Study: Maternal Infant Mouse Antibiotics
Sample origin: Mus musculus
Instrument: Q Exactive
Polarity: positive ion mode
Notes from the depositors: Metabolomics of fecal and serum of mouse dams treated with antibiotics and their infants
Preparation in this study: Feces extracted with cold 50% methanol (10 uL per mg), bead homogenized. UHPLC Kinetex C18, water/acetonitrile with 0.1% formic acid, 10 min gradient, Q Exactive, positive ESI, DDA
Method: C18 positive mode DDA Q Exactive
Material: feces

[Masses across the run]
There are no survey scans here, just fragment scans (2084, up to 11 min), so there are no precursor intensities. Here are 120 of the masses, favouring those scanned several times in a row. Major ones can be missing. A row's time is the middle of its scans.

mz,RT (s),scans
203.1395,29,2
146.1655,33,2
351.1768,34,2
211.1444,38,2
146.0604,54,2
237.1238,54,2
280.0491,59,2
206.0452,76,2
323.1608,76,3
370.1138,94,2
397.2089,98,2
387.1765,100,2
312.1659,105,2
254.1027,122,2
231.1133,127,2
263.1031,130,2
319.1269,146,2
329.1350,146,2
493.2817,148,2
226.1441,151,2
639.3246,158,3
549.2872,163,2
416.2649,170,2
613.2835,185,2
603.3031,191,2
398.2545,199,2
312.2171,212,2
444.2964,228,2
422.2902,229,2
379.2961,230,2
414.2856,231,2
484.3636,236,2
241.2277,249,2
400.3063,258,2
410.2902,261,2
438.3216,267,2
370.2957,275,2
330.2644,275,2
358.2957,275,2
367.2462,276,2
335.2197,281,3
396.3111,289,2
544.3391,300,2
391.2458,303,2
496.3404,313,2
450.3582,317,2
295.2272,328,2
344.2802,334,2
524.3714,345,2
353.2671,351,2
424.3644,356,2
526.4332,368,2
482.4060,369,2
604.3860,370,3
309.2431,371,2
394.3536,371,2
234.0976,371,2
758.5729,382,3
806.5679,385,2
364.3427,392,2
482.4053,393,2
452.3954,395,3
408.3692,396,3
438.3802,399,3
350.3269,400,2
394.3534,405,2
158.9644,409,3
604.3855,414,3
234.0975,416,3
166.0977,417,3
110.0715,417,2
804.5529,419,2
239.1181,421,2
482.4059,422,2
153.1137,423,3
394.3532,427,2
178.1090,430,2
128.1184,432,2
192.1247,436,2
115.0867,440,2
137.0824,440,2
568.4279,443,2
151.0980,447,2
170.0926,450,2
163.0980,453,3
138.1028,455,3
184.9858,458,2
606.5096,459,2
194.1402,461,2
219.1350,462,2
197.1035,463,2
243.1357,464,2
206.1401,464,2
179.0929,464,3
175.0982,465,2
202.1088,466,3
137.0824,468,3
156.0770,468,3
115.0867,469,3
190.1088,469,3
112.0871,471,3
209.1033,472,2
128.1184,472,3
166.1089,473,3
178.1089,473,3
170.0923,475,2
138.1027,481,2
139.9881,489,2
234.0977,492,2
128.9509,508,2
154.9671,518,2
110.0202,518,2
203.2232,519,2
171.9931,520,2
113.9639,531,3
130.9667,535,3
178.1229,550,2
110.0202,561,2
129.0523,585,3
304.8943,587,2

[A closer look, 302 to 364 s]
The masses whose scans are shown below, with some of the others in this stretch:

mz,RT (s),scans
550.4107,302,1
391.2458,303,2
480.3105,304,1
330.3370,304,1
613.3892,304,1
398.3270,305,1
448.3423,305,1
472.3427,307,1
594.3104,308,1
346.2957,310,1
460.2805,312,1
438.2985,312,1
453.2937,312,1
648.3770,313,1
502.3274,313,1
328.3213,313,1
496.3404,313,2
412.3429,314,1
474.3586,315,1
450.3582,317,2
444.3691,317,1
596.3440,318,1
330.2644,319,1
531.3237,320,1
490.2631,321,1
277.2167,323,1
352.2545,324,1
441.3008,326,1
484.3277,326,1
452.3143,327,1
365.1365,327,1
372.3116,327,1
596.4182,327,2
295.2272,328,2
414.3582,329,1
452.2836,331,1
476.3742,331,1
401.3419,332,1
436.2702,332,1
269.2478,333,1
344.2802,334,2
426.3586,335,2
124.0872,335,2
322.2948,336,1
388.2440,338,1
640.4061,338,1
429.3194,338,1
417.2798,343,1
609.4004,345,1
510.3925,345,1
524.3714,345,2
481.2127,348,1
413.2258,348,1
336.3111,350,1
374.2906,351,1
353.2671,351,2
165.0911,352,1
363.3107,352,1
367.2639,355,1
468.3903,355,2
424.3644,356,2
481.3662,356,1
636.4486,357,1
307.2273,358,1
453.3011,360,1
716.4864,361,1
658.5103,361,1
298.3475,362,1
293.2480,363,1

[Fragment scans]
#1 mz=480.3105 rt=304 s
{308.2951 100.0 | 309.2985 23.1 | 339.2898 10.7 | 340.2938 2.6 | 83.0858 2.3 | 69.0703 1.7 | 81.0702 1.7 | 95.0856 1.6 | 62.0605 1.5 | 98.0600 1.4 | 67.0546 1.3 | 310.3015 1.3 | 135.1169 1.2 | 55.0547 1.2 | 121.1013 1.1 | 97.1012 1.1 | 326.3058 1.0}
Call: [M+H]+ of C23H46NO7P; a weak lead is GP-NAE 18:1, CCCCCCCCC=CCCCCCCCC(=O)NCCOP(=O)(O)OCC(O)CO or something close to it. Class: Glycerophospholipids.
Annotated peaks: 308.2951: C20H38NO+; 339.2898: C21H39O3+

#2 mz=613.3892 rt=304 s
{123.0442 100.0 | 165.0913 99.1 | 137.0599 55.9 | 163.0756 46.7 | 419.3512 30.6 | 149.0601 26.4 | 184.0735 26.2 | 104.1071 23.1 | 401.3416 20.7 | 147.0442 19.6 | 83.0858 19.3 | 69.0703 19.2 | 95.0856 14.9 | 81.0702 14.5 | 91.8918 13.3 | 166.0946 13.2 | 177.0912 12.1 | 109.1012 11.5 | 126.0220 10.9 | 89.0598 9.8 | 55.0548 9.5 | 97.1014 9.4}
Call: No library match. Tentative formulas, best first: C32H57N2O7S+ 0.28. Small ions: 165.0913 C10H13O2+, 137.0599 C8H9O2+, 123.0442 C7H7O2+, 109.1012 C8H13+, 104.1071 C5H14NO+, 97.1014 C7H13+, 95.0856 C7H11+, 89.0598 C4H9O2+, 83.0858 C6H11+, 81.0702 C6H9+, 69.0703 C5H9+. Commonly read as 104.1071 (choline), though other structures fit.

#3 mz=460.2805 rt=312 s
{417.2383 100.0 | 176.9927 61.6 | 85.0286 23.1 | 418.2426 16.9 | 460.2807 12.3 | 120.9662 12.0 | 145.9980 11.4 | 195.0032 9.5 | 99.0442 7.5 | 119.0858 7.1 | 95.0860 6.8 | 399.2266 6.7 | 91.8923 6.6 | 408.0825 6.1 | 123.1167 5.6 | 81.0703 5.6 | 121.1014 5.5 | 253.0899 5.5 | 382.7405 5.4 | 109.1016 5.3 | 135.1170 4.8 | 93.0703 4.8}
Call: A weak lead: LPE O-16:1, C21H44NO6P, [M+Na]+.
Annotated peaks: 81.0703: C6H9+; 85.0286: C4H5O2+; 93.0703: C7H9+; 95.0860: C7H11+; 99.0442: C5H7O2+; 109.1016: C8H13+; 119.0858: C9H11+; 121.1014: C9H13+; 123.1167: C9H15+; 135.1170: C10H15+; 145.9980: C2H6NNaO3P+; 176.9927: C3H7NaO5P+; 195.0032: C3H9NaO6P+; 399.2266: C19H37NaO5P+ (loss of C2H7NO); 417.2383: C19H39NaO6P+ (loss of C2H5N); 460.2807: C21H44NNaO6P+ precursor

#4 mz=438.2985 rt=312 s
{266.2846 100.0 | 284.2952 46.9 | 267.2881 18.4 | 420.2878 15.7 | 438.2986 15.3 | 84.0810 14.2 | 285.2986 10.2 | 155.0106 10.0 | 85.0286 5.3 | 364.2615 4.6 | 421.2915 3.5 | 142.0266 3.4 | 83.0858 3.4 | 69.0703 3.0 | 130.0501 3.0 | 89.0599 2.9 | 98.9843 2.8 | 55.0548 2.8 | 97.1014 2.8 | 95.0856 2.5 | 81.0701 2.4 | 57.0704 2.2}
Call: Appears at about the same time as scan 3, and the two masses fit one molecule, C21H44NO6P, as [M+Na]+ there and [M+H]+ here. Level 3: C21H44NO6P | [M+H]+ | LPE O-16:1 or isomer.
Annotated peaks: 81.0701: C6H9+; 83.0858: C6H11+; 84.0810: C5H10N+; 95.0856: C7H11+; 97.1014: C7H13+; 98.9843: H4O4P+; 142.0266: C2H9NO4P+; 155.0106: C3H8O5P+; 266.2846: C18H36N+; 284.2952: C18H38NO+; 364.2615: C18H39NO4P+ (loss of C3H6O2); 420.2878: C21H43NO5P+ (loss of H2O); 438.2986: C21H45NO6P+ precursor

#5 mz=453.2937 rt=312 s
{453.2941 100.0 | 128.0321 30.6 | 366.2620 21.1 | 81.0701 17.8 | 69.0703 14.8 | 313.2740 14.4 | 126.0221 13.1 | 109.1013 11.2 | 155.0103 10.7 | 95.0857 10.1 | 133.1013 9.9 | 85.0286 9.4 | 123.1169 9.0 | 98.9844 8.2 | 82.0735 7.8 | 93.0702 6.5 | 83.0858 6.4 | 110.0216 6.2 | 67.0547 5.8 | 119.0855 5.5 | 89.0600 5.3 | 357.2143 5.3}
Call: C22H42N2NaO6+; most likely C22H42N2O6 as [M+Na]+. No structure assigned. Class: Carboxylic acids and derivatives. Another ion of the same compound would help confirm this.
Annotated peaks: 67.0547: C5H7+; 69.0703: C5H9+; 81.0701: C6H9+; 83.0858: C6H11+; 85.0286: C4H5O2+; 93.0702: C7H9+; 95.0857: C7H11+; 109.1013: C8H13+; 110.0216: C3H5NNaO2+; 119.0855: C9H11+; 123.1169: C9H15+; 128.0321: C3H7NNaO3+; 133.1013: C10H13+; 313.2740: C19H37O3+; 357.2143: C18H31NO6+•; 366.2620: C19H37NNaO4+ (loss of C3H5NO2); 453.2941: C22H42N2NaO6+ precursor

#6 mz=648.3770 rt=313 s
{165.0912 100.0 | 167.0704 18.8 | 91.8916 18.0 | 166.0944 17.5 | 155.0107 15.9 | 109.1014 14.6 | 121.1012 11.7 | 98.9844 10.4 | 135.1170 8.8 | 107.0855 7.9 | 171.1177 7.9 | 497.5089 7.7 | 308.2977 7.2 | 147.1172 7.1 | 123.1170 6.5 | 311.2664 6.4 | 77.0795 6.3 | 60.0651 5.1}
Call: C35H54NO10+; most likely C35H50O10 as [M+NH4]+. No structure assigned.
Annotated peaks: 107.0855: C8H11+; 109.1014: C8H13+; 121.1012: C9H13+; 123.1170: C9H15+; 135.1170: C10H15+; 147.1172: C11H15+; 165.0912: C10H13O2+; 167.0704: C9H11O3+; 171.1177: C13H15+

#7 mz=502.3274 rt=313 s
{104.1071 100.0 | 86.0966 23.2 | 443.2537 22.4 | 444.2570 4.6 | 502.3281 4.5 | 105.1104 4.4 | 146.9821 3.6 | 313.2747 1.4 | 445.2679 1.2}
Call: C24H50NNaO6P+; most likely C24H50NO6P as [M+Na]+. No structure assigned. Class: Glycerophospholipids.
Annotated peaks: 86.0966: C5H12N+; 104.1071: C5H14NO+; 443.2537: C21H41NaO6P+ (loss of C3H9N); 502.3281: C24H50NNaO6P+ precursor

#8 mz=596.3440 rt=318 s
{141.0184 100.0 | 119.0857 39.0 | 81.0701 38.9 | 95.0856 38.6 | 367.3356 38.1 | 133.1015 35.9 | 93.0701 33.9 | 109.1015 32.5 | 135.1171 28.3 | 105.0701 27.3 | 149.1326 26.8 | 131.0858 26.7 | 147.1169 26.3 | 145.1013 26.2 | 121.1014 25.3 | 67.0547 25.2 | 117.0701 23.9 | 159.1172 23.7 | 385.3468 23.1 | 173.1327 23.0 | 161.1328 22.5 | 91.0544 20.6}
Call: C31H50NO10+; most likely C31H46O10 as [M+NH4]+. No structure assigned. This scan alone may not settle the call.
Annotated peaks: 67.0547: C5H7+; 81.0701: C6H9+; 91.0544: C7H7+; 93.0701: C7H9+; 95.0856: C7H11+; 105.0701: C8H9+; 109.1015: C8H13+; 117.0701: C9H9+; 119.0857: C9H11+; 121.1014: C9H13+; 131.0858: C10H11+; 133.1015: C10H13+; 135.1171: C10H15+; 141.0184: C6H5O4+; 145.1013: C11H13+; 147.1169: C11H15+; 149.1326: C11H17+; 159.1172: C12H15+; 161.1328: C12H17+; 173.1327: C13H17+; 367.3356: C27H43+; 385.3468: C27H45O+

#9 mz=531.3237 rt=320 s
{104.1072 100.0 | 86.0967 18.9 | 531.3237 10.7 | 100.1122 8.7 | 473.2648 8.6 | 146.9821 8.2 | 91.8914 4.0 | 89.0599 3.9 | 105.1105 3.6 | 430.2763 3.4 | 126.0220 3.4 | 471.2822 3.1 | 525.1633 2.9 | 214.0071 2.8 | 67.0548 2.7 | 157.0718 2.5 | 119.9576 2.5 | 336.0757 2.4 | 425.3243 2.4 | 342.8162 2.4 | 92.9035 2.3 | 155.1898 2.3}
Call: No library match. Formula: undetermined. Small ions: 104.1072 C5H14NO+, 100.1122 C6H14N+, 86.0967 C5H12N+. Commonly read as 104.1072 (choline), 86.0967 (leucine or isoleucine immonium), though other structures fit.

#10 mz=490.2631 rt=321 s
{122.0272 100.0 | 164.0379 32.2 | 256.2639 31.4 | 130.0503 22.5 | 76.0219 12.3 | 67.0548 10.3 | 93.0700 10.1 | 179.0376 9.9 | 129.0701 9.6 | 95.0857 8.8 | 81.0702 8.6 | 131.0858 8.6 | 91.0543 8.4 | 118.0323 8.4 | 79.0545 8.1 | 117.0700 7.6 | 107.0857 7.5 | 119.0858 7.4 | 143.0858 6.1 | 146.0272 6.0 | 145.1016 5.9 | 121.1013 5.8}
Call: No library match. Tentative formulas, best first: C27H40NO5S+ 0.85. Assuming C27H40NO5S+: assigned ions: 256.2639 C16H34NO+, 179.0376 C6H11O4S+, 164.0379 C5H10NO3S+, 146.0272 C5H8NO2S+, 145.1016 C11H13+, 143.0858 C11H11+, 131.0858 C10H11+, 130.0503 C5H8NO3+, 129.0701 C10H9+, 122.0272 C3H8NO2S+, 121.1013 C9H13+, 119.0858 C9H11+, 118.0323 C4H8NOS+, 117.0700 C9H9+, 107.0857 C8H11+, 95.0857 C7H11+, 93.0700 C7H9+, 91.0543 C7H7+, 81.0702 C6H9+, 79.0545 C6H7+, 76.0219 C2H6NS+, 67.0548 C5H7+.

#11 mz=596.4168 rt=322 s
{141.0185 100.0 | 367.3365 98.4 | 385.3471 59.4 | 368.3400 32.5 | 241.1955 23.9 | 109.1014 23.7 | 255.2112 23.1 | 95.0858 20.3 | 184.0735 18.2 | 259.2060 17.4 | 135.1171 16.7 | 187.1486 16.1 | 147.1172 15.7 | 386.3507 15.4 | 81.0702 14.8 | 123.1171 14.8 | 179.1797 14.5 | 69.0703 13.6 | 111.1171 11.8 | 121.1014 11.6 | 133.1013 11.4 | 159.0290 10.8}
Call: C33H58NO8+; most likely C33H54O8 as [M+NH4]+. No structure assigned.
Annotated peaks: 69.0703: C5H9+; 81.0702: C6H9+; 95.0858: C7H11+; 109.1014: C8H13+; 111.1171: C8H15+; 121.1014: C9H13+; 123.1171: C9H15+; 133.1013: C10H13+; 135.1171: C10H15+; 141.0185: C6H5O4+; 147.1172: C11H15+; 159.0290: C6H7O5+; 179.1797: C13H23+; 187.1486: C14H19+; 241.1955: C18H25+; 255.2112: C19H27+; 259.2060: C18H27O+; 367.3365: C27H43+; 385.3471: C27H45O+

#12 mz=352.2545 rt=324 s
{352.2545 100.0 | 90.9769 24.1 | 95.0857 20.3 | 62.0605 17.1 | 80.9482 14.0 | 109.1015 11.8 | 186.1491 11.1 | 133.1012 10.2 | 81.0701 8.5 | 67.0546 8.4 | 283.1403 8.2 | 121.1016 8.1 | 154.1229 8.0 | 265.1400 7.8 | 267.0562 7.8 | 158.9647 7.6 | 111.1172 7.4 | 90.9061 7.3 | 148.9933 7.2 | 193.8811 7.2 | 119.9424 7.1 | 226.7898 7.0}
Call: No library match. Formula: undetermined. Small ions: 133.1012 C10H13+, 121.1016 C9H13+, 111.1172 C8H15+, 109.1015 C8H13+, 95.0857 C7H11+, 81.0701 C6H9+, 67.0546 C5H7+, 62.0605 C2H8NO+.

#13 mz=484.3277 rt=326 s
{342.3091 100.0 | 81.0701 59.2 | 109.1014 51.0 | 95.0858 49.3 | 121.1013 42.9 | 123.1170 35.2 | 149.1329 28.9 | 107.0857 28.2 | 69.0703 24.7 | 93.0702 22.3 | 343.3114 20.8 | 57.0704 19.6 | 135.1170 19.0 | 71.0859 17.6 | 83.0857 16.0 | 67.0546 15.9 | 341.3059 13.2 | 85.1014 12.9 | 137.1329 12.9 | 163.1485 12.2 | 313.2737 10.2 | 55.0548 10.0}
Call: C26H46NO7+; most likely C26H42O7 as [M+NH4]+. No structure assigned.
Annotated peaks: 55.0548: C4H7+; 57.0704: C4H9+; 67.0546: C5H7+; 69.0703: C5H9+; 71.0859: C5H11+; 81.0701: C6H9+; 83.0857: C6H11+; 85.1014: C6H13+; 93.0702: C7H9+; 95.0858: C7H11+; 107.0857: C8H11+; 109.1014: C8H13+; 121.1013: C9H13+; 123.1170: C9H15+; 135.1170: C10H15+; 137.1329: C10H17+; 149.1329: C11H17+; 163.1485: C12H19+; 313.2737: C19H37O3+; 341.3059: C21H41O3+

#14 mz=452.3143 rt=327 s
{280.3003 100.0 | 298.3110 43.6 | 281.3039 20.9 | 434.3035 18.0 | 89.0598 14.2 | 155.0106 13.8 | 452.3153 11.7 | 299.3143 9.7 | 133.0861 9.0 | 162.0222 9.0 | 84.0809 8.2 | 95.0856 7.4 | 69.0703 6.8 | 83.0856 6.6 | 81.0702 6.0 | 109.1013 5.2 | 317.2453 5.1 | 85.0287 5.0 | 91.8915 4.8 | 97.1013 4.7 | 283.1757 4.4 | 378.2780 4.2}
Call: A weak lead: LPE O-17:1, C22H46NO6P, [M+H]+.
Annotated peaks: 69.0703: C5H9+; 81.0702: C6H9+; 83.0856: C6H11+; 84.0809: C5H10N+; 85.0287: C4H5O2+; 95.0856: C7H11+; 97.1013: C7H13+; 109.1013: C8H13+; 155.0106: C3H8O5P+; 280.3003: C19H38N+; 298.3110: C19H40NO+; 378.2780: C19H41NO4P+ (loss of C3H6O2); 434.3035: C22H45NO5P+ (loss of H2O); 452.3153: C22H47NO6P+ precursor

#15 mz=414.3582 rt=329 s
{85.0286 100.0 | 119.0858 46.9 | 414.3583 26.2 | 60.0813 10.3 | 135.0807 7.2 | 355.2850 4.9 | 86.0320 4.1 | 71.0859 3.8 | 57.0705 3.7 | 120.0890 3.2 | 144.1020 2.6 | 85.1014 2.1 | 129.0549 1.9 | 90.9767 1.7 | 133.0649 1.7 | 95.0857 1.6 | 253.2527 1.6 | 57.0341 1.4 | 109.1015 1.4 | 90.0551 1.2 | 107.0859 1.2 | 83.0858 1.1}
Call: acylcarnitine; CAR 17:0; C24H47NO4; [M+H]+.
Annotated peaks: 60.0813: C3H10N+; 85.0286: C4H5O2+; 119.0858: C9H11+; 135.0807: C9H11O+; 355.2850: C21H39O4+ (loss of C3H9N); 414.3583: C24H48NO4+ precursor

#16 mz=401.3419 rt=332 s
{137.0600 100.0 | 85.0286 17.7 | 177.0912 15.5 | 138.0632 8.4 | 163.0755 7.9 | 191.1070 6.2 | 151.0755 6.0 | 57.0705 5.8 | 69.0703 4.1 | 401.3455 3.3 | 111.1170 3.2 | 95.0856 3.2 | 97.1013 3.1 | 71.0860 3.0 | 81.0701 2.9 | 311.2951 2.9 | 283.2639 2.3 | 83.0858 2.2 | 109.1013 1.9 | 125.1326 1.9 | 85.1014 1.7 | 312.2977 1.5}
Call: Best ion formula, uncertain: C27H45O2+. This scan alone may not settle the call.
Annotated peaks: 57.0705: C4H9+; 69.0703: C5H9+; 85.0286: C4H5O2+; 137.0600: C8H9O2+; 151.0755: C9H11O2+; 163.0755: C10H11O2+; 177.0912: C11H13O2+; 191.1070: C12H15O2+; 401.3455: C27H45O2+ precursor
Chance of each structure for C27H44O2 [M+H]+: 2,8-dimethyl-2-(4,8,12-trimethyltridecyl)chromen-6-ol, Cc1cc(O)cc2c1OC(C)(CCCC(C)CCCC(C)CCCC(C)C)C=C2: 0.27; other: 0.73

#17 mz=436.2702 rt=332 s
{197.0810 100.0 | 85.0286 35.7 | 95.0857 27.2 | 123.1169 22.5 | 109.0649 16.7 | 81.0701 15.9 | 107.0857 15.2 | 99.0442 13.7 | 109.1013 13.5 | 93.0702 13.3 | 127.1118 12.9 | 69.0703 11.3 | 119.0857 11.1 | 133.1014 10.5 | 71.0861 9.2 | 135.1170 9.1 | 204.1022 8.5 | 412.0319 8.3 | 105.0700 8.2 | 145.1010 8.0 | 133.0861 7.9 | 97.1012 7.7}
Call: Best ion formula, uncertain: C24H38NO6+.
Annotated peaks: 69.0703: C5H9+; 71.0861: C5H11+; 81.0701: C6H9+; 85.0286: C4H5O2+; 93.0702: C7H9+; 95.0857: C7H11+; 97.1012: C7H13+; 99.0442: C5H7O2+; 105.0700: C8H9+; 107.0857: C8H11+; 109.0649: C7H9O+; 109.1013: C8H13+; 119.0857: C9H11+; 123.1169: C9H15+; 127.1118: C8H15O+; 133.1014: C10H13+; 135.1170: C10H15+; 145.1010: C11H13+; 197.0810: C10H13O4+; 204.1022: C12H14NO2+

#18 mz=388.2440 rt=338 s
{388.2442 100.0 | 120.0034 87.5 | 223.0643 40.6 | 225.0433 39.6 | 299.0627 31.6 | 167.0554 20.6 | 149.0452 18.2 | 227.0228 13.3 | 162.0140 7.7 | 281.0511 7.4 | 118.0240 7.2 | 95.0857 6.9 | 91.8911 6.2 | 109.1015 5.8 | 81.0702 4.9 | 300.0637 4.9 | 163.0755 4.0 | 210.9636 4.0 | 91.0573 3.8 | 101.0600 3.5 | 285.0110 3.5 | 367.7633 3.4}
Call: Likely siloxane background ion.

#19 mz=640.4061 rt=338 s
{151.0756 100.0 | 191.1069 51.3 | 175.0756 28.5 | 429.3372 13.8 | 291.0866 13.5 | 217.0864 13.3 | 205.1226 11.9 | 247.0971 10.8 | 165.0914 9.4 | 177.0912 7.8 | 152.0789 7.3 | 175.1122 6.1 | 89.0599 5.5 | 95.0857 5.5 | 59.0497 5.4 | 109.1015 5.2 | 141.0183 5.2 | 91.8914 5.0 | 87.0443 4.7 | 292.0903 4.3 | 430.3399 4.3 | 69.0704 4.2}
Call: Best ion formula, uncertain: C34H58NO10+.
Annotated peaks: 59.0497: C3H7O+; 69.0704: C5H9+; 87.0443: C4H7O2+; 95.0857: C7H11+; 109.1015: C8H13+; 141.0183: C6H5O4+; 151.0756: C9H11O2+; 165.0914: C10H13O2+; 175.0756: C11H11O2+; 175.1122: C12H15O+; 177.0912: C11H13O2+; 191.1069: C12H15O2+; 205.1226: C13H17O2+; 217.0864: C13H13O3+; 247.0971: C14H15O4+; 291.0866: C15H15O6+; 429.3372: C28H45O3+
Chance of each structure for C34H54O10 [M+NH4]+: Cc1c(OC2OC(C(=O)O)C(O)C(O)C2O)cc2c(c1C)OC(C)(CCCC(C)CCCC(C)CCCC(C)C(=O)O)CC2 (in silico): 0.07; Cc1c(O)cc2c(c1C)OC(C)(CCCC(C)CCCC(C)CCCC(C)C(=O)OC1OC(C(=O)O)C(O)C(O)C1O)CC2 (in silico): 0.03; other: 0.90

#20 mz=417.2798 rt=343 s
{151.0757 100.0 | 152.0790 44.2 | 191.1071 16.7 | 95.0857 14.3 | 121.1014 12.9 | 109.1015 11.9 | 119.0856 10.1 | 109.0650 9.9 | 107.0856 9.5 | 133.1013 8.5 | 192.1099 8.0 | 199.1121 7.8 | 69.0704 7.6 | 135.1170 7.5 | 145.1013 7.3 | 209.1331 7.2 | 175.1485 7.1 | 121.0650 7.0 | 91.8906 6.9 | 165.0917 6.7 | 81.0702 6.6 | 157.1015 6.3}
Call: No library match. Formula: undetermined. Small ions: 165.0917 C10H13O2+, 157.1015 C12H13+, 151.0757 C9H11O2+, 145.1013 C11H13+, 135.1170 C10H15+, 133.1013 C10H13+, 121.1014 C9H13+, 121.0650 C8H9O+, 119.0856 C9H11+, 109.1015 C8H13+, 109.0650 C7H9O+, 107.0856 C8H11+, 95.0857 C7H11+, 81.0702 C6H9+, 69.0704 C5H9+.

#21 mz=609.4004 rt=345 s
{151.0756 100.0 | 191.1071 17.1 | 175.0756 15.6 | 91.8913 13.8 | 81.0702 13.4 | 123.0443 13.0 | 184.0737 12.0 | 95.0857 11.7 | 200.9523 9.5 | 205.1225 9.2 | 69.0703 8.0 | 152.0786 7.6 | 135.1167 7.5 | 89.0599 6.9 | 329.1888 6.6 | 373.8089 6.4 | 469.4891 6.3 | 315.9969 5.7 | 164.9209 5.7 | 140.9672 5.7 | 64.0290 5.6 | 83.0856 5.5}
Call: Best ion formula, uncertain: C34H57O9+.
Annotated peaks: 69.0703: C5H9+; 81.0702: C6H9+; 83.0856: C6H11+; 95.0857: C7H11+; 123.0443: C7H7O2+; 135.1167: C10H15+; 151.0756: C9H11O2+; 175.0756: C11H11O2+; 191.1071: C12H15O2+; 205.1225: C13H17O2+

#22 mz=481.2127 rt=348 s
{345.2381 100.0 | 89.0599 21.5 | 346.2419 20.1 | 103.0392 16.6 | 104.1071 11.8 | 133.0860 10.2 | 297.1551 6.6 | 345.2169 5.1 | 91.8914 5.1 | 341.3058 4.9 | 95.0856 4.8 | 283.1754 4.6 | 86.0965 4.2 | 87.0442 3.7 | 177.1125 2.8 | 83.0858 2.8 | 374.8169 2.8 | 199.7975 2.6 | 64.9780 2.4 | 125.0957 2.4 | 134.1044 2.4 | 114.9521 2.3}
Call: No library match. Formula: undetermined. Small ions: 133.0860 C6H13O3+, 104.1071 C5H14NO+, 103.0392 C4H7O3+, 89.0599 C4H9O2+. Commonly read as 89.0599 (polyethylene glycol unit), though other structures fit.

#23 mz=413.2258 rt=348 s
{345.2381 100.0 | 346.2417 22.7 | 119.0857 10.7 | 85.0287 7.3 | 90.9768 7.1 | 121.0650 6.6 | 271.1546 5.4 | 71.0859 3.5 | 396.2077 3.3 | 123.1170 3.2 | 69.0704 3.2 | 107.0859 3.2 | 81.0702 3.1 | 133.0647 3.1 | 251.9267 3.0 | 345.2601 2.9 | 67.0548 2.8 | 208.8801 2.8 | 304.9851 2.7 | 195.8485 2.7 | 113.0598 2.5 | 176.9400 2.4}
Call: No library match. Formula: undetermined. Small ions: 121.0650 C8H9O+, 119.0857 C9H11+, 85.0287 C4H5O2+.

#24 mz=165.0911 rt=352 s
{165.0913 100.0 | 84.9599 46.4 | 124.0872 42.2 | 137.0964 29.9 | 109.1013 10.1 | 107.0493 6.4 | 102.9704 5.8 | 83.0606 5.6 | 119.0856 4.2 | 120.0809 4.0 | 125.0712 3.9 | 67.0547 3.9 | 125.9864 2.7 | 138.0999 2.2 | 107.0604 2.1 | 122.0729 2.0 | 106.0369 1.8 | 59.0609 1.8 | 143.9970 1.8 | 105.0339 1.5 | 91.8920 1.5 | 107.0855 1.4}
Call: C10H13O2+; most likely C10H12O2 as [M+H]+. No structure assigned.

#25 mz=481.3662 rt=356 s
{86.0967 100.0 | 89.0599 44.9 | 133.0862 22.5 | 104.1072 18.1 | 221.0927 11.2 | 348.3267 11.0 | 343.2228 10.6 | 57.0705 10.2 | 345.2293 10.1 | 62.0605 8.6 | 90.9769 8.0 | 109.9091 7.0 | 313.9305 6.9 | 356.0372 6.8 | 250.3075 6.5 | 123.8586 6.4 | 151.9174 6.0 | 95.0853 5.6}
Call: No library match. Formula: undetermined. Small ions: 133.0862 C6H13O3+, 104.1072 C5H14NO+, 95.0853 C7H11+, 89.0599 C4H9O2+, 86.0967 C5H12N+, 62.0605 C2H8NO+. Commonly read as 133.0862 (polyethylene glycol unit), 104.1072 (choline), 89.0599 (polyethylene glycol unit), though other structures fit.

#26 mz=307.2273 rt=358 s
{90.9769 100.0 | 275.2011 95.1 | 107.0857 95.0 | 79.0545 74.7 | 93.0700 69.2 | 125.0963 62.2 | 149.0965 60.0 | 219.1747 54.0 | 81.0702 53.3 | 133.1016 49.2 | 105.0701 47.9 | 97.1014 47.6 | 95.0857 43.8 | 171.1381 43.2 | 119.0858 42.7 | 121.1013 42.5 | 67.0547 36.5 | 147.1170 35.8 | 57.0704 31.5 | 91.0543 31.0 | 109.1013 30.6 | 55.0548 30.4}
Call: Composition C19H31O3+; not identified further.
Annotated peaks: 55.0548: C4H7+; 57.0704: C4H9+; 67.0547: C5H7+; 79.0545: C6H7+; 81.0702: C6H9+; 91.0543: C7H7+; 93.0700: C7H9+; 95.0857: C7H11+; 97.1014: C7H13+; 105.0701: C8H9+; 107.0857: C8H11+; 109.1013: C8H13+; 119.0858: C9H11+; 121.1013: C9H13+; 125.0963: C8H13O+; 133.1016: C10H13+; 147.1170: C11H15+; 149.0965: C10H13O+; 171.1381: C10H19O2+; 219.1747: C15H23O+ (loss of C4H8O2); 275.2011: C18H27O2+ (loss of CH4O)

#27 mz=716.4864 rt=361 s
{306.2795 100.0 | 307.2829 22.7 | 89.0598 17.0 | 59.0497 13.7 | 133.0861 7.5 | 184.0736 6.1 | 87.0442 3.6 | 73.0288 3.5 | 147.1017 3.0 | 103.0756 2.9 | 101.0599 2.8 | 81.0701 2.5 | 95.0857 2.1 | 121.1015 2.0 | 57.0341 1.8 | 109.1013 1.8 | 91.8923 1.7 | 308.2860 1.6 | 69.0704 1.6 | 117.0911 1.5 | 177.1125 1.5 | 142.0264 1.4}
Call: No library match. Formula: undetermined. Small ions: 133.0861 C6H13O3+, 89.0598 C4H9O2+, 59.0497 C3H7O+. Commonly read as 89.0598 (polyethylene glycol unit), though other structures fit.

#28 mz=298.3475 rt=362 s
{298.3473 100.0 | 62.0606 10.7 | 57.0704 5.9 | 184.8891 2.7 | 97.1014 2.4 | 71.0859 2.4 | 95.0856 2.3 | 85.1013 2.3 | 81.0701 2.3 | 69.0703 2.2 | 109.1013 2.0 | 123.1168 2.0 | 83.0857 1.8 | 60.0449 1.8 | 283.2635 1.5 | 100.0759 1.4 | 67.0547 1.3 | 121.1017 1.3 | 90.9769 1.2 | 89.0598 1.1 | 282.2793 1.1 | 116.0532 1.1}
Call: Best ion formula, uncertain: C20H44N+. This scan alone may not settle the call.

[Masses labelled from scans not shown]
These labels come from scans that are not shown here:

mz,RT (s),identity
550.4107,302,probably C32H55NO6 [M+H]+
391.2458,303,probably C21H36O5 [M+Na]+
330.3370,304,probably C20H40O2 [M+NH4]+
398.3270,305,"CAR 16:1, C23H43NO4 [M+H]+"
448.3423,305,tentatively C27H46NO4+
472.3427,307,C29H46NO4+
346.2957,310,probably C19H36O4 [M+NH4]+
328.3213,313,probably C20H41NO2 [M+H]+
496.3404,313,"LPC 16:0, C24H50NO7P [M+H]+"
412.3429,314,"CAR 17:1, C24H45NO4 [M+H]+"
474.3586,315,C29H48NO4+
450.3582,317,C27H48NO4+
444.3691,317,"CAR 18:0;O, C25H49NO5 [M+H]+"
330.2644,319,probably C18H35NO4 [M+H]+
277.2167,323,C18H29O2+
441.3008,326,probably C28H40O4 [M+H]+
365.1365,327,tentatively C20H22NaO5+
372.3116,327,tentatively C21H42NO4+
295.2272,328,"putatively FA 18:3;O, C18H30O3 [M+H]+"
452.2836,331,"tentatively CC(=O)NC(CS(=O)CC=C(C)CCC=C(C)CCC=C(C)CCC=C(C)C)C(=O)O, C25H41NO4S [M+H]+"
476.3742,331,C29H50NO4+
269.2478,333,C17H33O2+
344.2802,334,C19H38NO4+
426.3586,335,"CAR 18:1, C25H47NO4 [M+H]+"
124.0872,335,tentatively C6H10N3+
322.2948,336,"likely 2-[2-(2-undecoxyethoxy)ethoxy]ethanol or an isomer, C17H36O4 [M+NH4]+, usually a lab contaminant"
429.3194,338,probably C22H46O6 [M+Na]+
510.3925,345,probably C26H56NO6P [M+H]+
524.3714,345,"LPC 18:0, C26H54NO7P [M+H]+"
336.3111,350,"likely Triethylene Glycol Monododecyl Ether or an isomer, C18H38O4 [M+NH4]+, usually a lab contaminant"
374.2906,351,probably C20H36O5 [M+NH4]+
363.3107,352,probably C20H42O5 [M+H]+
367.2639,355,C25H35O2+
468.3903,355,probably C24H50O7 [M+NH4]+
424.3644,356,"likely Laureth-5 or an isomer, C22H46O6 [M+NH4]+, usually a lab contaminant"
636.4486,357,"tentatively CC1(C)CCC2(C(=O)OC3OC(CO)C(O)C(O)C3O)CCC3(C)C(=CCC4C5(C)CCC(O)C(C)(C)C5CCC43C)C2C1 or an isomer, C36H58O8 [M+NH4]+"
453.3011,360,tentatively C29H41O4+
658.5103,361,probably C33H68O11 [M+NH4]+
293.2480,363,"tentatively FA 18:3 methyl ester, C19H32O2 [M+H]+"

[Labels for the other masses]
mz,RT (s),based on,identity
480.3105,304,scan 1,"tentatively GP-NAE 18:1 or an isomer, C23H46NO7P [M+H]+"
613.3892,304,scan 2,unknown
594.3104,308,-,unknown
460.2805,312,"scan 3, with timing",probably [M+Na]+ of the molecule that gives 438.2985 (tentatively LPE O-16:1 or an isomer)
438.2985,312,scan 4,"tentatively LPE O-16:1 or an isomer, C21H44NO6P [M+H]+"
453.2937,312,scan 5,probably C22H42N2O6 [M+Na]+
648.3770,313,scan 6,probably C35H50O10 [M+NH4]+
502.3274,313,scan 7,probably C24H50NO6P [M+Na]+
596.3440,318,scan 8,probably C31H46O10 [M+NH4]+
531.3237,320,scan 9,unknown
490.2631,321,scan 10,unknown
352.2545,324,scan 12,unknown
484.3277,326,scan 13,probably C26H42O7 [M+NH4]+
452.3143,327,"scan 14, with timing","tentatively LPE O-17:1, C22H46NO6P [M+H]+, though it may just be [M+K]+ of the molecule that gives 414.3582 (CAR 17:0)"
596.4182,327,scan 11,probably C33H54O8 [M+NH4]+
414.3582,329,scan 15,"CAR 17:0, C24H47NO4 [M+H]+"
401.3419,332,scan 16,tentatively C27H45O2+
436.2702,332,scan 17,tentatively C24H38NO6+
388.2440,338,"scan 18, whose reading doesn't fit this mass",unknown
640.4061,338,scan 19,tentatively C34H58NO10+
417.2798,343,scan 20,unknown
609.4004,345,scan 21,tentatively C34H57O9+
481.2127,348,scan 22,unknown
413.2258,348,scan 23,unknown
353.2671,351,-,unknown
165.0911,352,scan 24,probably C10H12O2 [M+H]+
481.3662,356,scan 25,unknown
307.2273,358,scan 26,C19H31O3+
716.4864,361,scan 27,unknown
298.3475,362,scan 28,tentatively C20H44N+

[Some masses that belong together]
- At 312 s, 2 masses probably come from one molecule, tentatively LPE O-16:1 or an isomer (C21H44NO6P): 438.2985 [M+H]+ and 460.2805 [M+Na]+.